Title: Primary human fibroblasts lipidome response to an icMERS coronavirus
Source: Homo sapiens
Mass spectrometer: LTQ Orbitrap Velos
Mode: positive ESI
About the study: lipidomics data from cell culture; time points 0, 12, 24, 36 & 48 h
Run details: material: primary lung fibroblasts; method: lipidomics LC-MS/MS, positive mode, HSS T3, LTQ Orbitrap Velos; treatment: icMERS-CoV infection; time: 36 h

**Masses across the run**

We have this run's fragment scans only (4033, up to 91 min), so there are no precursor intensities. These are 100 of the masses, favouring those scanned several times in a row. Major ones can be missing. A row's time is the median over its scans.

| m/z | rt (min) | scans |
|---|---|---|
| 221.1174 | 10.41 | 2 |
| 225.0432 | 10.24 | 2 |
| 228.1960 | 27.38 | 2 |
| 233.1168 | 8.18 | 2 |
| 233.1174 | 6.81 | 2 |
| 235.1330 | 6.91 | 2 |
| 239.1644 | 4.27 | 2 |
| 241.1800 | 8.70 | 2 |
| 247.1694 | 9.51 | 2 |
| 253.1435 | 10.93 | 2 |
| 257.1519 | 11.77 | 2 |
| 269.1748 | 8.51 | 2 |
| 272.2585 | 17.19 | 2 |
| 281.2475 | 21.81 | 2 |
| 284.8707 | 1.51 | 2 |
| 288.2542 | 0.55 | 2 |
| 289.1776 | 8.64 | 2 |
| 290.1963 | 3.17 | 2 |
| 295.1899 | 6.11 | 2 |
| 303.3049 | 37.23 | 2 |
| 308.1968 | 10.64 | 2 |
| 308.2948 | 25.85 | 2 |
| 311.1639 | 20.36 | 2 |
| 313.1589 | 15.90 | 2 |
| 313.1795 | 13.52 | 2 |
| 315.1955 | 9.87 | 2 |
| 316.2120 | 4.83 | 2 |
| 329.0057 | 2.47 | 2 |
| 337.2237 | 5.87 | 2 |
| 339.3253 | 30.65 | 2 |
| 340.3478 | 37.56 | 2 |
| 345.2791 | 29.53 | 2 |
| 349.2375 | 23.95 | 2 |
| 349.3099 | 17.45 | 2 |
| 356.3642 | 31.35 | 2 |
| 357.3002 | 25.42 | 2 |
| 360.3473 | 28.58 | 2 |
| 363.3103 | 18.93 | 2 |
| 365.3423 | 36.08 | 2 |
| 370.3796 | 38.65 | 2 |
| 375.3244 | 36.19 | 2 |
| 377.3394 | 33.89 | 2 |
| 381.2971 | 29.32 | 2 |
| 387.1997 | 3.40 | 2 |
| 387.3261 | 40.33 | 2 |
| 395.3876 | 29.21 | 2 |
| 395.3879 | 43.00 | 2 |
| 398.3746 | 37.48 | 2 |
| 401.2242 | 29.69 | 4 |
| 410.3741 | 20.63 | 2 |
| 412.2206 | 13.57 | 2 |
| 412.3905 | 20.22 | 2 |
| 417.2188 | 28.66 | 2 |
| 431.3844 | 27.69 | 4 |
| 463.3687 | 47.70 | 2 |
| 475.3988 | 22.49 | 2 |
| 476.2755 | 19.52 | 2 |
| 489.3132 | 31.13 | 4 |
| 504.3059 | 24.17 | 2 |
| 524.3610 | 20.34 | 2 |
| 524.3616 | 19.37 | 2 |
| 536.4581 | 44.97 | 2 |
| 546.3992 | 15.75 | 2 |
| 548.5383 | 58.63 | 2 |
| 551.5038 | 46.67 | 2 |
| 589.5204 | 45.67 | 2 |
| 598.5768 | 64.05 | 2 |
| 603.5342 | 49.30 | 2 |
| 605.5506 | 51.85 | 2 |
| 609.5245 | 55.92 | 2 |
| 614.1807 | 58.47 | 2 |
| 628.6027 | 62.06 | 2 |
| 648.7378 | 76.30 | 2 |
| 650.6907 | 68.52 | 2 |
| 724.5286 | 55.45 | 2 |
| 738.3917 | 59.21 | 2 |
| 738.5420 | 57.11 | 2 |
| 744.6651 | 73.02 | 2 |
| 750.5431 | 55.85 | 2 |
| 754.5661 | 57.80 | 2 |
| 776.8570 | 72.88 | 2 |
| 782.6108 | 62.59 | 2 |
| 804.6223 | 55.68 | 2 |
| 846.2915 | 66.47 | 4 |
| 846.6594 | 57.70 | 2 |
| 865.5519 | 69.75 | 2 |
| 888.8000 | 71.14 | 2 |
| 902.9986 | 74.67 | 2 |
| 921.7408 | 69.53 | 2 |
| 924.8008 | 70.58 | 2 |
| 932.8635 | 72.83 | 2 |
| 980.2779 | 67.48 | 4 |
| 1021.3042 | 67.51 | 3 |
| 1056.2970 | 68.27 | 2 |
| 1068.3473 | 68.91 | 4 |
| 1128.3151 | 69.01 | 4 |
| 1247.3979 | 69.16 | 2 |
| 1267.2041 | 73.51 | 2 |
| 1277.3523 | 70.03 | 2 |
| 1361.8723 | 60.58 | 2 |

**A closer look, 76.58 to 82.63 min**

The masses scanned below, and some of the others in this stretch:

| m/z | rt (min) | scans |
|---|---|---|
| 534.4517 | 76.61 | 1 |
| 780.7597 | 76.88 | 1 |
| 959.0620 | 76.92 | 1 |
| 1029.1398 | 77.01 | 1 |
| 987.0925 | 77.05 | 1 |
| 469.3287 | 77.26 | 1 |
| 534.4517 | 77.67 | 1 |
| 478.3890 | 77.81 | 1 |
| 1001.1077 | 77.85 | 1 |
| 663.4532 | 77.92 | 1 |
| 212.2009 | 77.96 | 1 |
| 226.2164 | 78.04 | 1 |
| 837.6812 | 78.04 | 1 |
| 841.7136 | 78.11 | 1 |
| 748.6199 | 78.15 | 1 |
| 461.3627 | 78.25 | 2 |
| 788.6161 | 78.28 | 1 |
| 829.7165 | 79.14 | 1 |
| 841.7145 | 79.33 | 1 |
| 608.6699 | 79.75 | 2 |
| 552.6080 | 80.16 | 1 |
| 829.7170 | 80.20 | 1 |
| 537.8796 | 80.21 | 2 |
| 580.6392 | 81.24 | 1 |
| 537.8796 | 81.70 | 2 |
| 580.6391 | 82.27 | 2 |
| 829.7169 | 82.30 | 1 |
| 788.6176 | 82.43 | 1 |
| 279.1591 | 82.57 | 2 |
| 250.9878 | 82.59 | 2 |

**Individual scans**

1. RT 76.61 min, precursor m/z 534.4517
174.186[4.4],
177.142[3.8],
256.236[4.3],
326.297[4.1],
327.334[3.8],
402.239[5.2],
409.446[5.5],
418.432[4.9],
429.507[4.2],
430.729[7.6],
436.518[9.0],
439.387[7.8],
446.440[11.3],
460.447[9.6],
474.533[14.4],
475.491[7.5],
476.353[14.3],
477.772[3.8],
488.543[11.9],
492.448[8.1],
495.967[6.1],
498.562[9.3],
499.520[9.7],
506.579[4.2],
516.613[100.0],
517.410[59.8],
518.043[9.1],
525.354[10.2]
Best ion formula, uncertain: C33H60NO4+.

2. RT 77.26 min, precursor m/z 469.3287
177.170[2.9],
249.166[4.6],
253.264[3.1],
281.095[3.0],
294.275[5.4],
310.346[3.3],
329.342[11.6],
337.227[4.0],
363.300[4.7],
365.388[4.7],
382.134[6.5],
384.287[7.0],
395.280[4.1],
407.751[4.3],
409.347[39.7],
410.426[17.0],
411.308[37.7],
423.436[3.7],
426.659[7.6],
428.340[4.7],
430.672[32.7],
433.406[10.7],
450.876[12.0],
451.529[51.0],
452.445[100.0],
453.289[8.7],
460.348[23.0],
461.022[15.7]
Best ion formula, uncertain: C28H46NaO4+. A better scan would help confirm this. Some main peaks are unassigned, so the spectrum may be mixed.

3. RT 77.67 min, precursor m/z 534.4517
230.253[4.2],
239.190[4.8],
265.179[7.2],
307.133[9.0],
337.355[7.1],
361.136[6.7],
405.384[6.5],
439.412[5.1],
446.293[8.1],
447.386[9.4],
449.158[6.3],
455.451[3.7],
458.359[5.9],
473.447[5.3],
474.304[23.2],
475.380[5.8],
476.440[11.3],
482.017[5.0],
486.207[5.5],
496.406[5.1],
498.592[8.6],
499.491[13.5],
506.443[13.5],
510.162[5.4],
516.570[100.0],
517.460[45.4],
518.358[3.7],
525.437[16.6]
Best ion formula, uncertain: C33H60NO4+. A better scan would help confirm this.

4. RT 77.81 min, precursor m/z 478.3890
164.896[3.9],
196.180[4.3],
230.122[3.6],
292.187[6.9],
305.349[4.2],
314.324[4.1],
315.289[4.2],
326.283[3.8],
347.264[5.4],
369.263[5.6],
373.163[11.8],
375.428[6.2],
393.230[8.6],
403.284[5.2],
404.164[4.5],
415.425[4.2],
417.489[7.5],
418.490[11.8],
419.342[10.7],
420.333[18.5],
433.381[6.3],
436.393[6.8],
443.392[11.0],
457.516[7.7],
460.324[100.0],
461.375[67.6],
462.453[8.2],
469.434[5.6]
Best ion formula, uncertain: C29H52NO4+. A better scan would help confirm this. Some main peaks are unassigned, so the spectrum may be mixed.

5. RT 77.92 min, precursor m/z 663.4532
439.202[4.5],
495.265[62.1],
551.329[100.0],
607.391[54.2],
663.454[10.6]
[M+H]+ of C42H63O4P, probably Tris(2,4-di-tert-butylphenyl)phosphate, CC(C)(C)c1ccc(OP(=O)(Oc2ccc(C(C)(C)C)cc2C(C)(C)C)Oc2ccc(C(C)(C)C)cc2C(C)(C)C)c(C(C)(C)C)c1. Confidence 0.80. Likely class: Organic phosphoric acids and derivatives.
Annotated peaks: 439.202 C26H32O4P+; 495.265 C30H40O4P+; 551.329 C34H48O4P+; 607.391 C38H56O4P+ loss of C4H8; 663.454 precursor
Candidates for C42H63O4P [M+H]+, with the chance of each: Tris(2,4-di-tert-butylphenyl)phosphate, CC(C)(C)c1ccc(OP(=O)(Oc2ccc(C(C)(C)C)cc2C(C)(C)C)Oc2ccc(C(C)(C)C)cc2C(C)(C)C)c(C(C)(C)C)c1, p=0.80; tris(3,5-ditert-butylphenyl) phosphate, CC(C)(C)c1cc(OP(=O)(Oc2cc(C(C)(C)C)cc(C(C)(C)C)c2)Oc2cc(C(C)(C)C)cc(C(C)(C)C)c2)cc(C(C)(C)C)c1, p=0.04; not listed, p=0.16

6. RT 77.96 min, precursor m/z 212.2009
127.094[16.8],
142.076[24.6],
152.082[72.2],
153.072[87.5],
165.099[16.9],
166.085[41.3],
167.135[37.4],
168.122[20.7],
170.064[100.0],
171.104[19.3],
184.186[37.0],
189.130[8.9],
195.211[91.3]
Best ion formula, uncertain: C13H26NO+. Some main peaks are unassigned, so the spectrum may be mixed.

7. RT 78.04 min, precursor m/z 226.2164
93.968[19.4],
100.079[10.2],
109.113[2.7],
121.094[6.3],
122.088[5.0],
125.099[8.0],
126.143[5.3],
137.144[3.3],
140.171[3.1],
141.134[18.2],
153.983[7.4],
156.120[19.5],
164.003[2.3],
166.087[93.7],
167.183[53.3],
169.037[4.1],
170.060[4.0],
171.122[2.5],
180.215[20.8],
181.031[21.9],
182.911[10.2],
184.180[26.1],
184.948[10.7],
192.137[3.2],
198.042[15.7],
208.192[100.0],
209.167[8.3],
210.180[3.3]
Composition C14H28NO+; not identified further. A better scan would help confirm this. Some main peaks are unassigned, so the spectrum may be mixed.

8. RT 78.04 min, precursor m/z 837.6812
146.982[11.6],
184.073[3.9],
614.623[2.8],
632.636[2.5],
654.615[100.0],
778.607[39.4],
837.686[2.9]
Probably SM 42:1;O2, C47H95N2O6P, as [M+Na]+. Confidence 0.83.
Annotated peaks: 146.982 C2H5NaO4P+; 654.615 C42H81NNaO2+; 778.607 C44H86NNaO6P+ loss of C3H9N; 837.686 precursor

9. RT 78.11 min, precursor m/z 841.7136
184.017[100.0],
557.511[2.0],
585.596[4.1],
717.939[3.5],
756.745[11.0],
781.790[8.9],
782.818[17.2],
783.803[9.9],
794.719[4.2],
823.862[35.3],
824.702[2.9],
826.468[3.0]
Tentatively the lipid SM 44:2;O2 (C49H97N2O6P, [M+H]+). A better scan would help confirm this. Confidence 0.69.
Annotated peaks: 184.017 C7H7NO3P+; 585.596 C41H77O+

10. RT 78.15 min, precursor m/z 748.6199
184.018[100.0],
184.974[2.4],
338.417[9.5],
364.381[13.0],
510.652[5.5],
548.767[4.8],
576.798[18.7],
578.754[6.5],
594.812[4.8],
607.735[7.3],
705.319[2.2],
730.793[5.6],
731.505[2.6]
Best ion formula, uncertain: C42H87NO7P+. A better scan would help confirm this. Some main peaks are unassigned, so the spectrum may be mixed.

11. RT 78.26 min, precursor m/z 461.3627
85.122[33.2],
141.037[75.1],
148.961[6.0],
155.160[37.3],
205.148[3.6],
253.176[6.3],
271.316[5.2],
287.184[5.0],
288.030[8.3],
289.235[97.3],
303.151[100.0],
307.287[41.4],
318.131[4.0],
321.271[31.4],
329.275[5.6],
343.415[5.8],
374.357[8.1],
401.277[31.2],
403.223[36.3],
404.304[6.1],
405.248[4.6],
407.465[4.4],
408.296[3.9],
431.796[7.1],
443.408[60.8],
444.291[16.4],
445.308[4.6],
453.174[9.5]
Composition C29H49O4+; not identified further. A better scan would help confirm this. Some main peaks are unassigned, so the spectrum may be mixed.

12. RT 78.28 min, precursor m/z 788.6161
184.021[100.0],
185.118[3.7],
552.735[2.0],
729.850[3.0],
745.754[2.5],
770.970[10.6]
Best ion formula, uncertain: C44H87NO8P+. A better scan would help confirm this.

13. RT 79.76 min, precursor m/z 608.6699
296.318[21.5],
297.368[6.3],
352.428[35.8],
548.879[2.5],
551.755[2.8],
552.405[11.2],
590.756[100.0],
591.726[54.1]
Reads as inorganic or metal-containing ion. Confidence 0.80.

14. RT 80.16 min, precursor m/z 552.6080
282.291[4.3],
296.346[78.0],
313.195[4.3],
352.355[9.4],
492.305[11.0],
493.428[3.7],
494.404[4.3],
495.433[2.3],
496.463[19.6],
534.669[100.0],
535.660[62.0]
Reads as inorganic or metal-containing ion. Confidence 0.80.

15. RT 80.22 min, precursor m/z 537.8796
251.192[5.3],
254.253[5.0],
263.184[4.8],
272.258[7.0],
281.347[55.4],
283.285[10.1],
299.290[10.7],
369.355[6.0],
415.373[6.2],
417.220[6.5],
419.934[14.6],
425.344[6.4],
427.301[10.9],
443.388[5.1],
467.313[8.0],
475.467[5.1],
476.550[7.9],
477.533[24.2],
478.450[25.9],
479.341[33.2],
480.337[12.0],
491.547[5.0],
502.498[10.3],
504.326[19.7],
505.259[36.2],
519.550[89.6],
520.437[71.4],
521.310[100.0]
Reads as inorganic or metal-containing ion. A better scan would help confirm this. Confidence 0.78.

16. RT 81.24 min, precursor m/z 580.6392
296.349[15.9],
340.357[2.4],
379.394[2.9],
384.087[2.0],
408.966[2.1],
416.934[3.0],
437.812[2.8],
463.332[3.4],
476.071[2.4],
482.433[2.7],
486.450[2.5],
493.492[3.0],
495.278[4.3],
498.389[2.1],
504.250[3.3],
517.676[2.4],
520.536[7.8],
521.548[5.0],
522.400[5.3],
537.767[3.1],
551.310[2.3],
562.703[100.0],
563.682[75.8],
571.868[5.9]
Best ion formula, uncertain: C39H82NO+. A better scan would help confirm this.

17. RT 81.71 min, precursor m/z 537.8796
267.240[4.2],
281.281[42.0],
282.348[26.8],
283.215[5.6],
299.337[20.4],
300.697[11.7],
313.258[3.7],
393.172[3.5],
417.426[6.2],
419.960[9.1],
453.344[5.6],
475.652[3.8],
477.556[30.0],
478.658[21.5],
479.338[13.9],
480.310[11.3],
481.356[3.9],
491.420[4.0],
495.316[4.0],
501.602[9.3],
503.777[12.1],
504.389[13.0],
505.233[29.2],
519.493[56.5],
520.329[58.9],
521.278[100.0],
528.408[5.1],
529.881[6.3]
Reads as inorganic or metal-containing ion. A better scan would help confirm this. Confidence 0.78.

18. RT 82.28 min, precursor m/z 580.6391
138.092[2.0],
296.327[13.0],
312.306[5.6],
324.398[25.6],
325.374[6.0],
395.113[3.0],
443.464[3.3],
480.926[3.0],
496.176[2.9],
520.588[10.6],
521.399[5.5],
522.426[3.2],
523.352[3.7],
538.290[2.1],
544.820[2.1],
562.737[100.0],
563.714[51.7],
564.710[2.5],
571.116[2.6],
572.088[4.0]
Reads as inorganic or metal-containing ion. Confidence 0.80.

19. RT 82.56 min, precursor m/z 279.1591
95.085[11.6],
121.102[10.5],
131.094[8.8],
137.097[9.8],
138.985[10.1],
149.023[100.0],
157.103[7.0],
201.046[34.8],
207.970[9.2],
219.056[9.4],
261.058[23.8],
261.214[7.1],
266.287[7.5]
Likely formula C16H22O4 ([M+H]+, ion C16H23O4+). Confidence 0.84. Likely class: Benzene and substituted derivatives.
Annotated peaks: 95.085 C7H11+; 121.102 C9H13+; 137.097 C9H13O+; 149.023 C8H5O3+
Candidates for C16H22O4 [M+H]+, with the chance of each: Dibutyl phthalate, CCCCOC(=O)c1ccccc1C(=O)OCCCC, p=0.09; Diisobutyl phthalate, CC(C)COC(=O)c1ccccc1C(=O)OCC(C)C, p=0.04; Octyl hydrogen phthalate, CCCCCCCCOC(=O)c1ccccc1C(=O)O, p=0.03; not listed, p=0.84

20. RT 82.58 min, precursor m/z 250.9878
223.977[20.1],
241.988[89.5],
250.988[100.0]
Reads as inorganic or metal-containing ion. Confidence 0.80.

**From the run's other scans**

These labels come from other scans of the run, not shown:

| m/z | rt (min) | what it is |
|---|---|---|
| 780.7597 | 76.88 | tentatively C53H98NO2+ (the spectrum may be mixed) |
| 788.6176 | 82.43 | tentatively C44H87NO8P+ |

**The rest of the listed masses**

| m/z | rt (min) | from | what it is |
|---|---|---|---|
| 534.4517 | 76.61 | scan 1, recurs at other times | tentatively C33H60NO4+ (perhaps background, or a peak's tail) |
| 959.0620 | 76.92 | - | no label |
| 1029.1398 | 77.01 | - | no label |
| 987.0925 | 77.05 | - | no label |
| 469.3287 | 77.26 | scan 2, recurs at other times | tentatively C28H46NaO4+ (the spectrum may be mixed) (perhaps background, or a peak's tail) |
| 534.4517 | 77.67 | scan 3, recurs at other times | tentatively C33H60NO4+ (perhaps background, or a peak's tail) |
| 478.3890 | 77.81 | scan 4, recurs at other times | tentatively C29H52NO4+ (the spectrum may be mixed) (perhaps background, or a peak's tail) |
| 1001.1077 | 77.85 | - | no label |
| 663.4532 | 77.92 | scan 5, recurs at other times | likely Tris(2,4-di-tert-butylphenyl)phosphate, C42H63O4P [M+H]+, usually a lab contaminant (perhaps background, or a peak's tail) |
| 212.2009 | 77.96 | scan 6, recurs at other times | tentatively C13H26NO+ (the spectrum may be mixed) (perhaps background, or a peak's tail) |
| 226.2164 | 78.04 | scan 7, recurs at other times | probably C14H28NO+ (the spectrum may be mixed) (perhaps background, or a peak's tail) |
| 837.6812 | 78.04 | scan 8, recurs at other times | likely SM 42:1;O2, C47H95N2O6P [M+Na]+ (perhaps background, or a peak's tail) |
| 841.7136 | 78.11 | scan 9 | tentatively SM 44:2;O2, C49H97N2O6P [M+H]+ |
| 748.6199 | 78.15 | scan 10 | tentatively C42H87NO7P+ (the spectrum may be mixed) |
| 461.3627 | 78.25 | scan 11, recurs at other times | probably C29H49O4+ (the spectrum may be mixed) (perhaps background, or a peak's tail) |
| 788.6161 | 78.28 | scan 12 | tentatively C44H87NO8P+ |
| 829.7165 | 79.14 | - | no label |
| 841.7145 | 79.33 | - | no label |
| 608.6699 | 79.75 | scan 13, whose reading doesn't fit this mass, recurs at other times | no label (perhaps background, or a peak's tail) |
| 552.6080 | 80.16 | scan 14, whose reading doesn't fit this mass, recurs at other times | no label (perhaps background, or a peak's tail) |
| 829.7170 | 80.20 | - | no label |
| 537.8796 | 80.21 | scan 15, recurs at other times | probably an inorganic or metal-containing ion (perhaps background, or a peak's tail) |
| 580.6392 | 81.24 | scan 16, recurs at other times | tentatively C39H82NO+ (perhaps background, or a peak's tail) |
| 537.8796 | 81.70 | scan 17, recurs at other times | probably an inorganic or metal-containing ion (perhaps background, or a peak's tail) |
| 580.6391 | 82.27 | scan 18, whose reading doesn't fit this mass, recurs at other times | no label (perhaps background, or a peak's tail) |
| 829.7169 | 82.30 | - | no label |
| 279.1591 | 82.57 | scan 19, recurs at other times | probably C16H22O4 [M+H]+ (perhaps background, or a peak's tail) |
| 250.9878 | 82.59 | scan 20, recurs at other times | probably an inorganic or metal-containing ion (perhaps background, or a peak's tail) |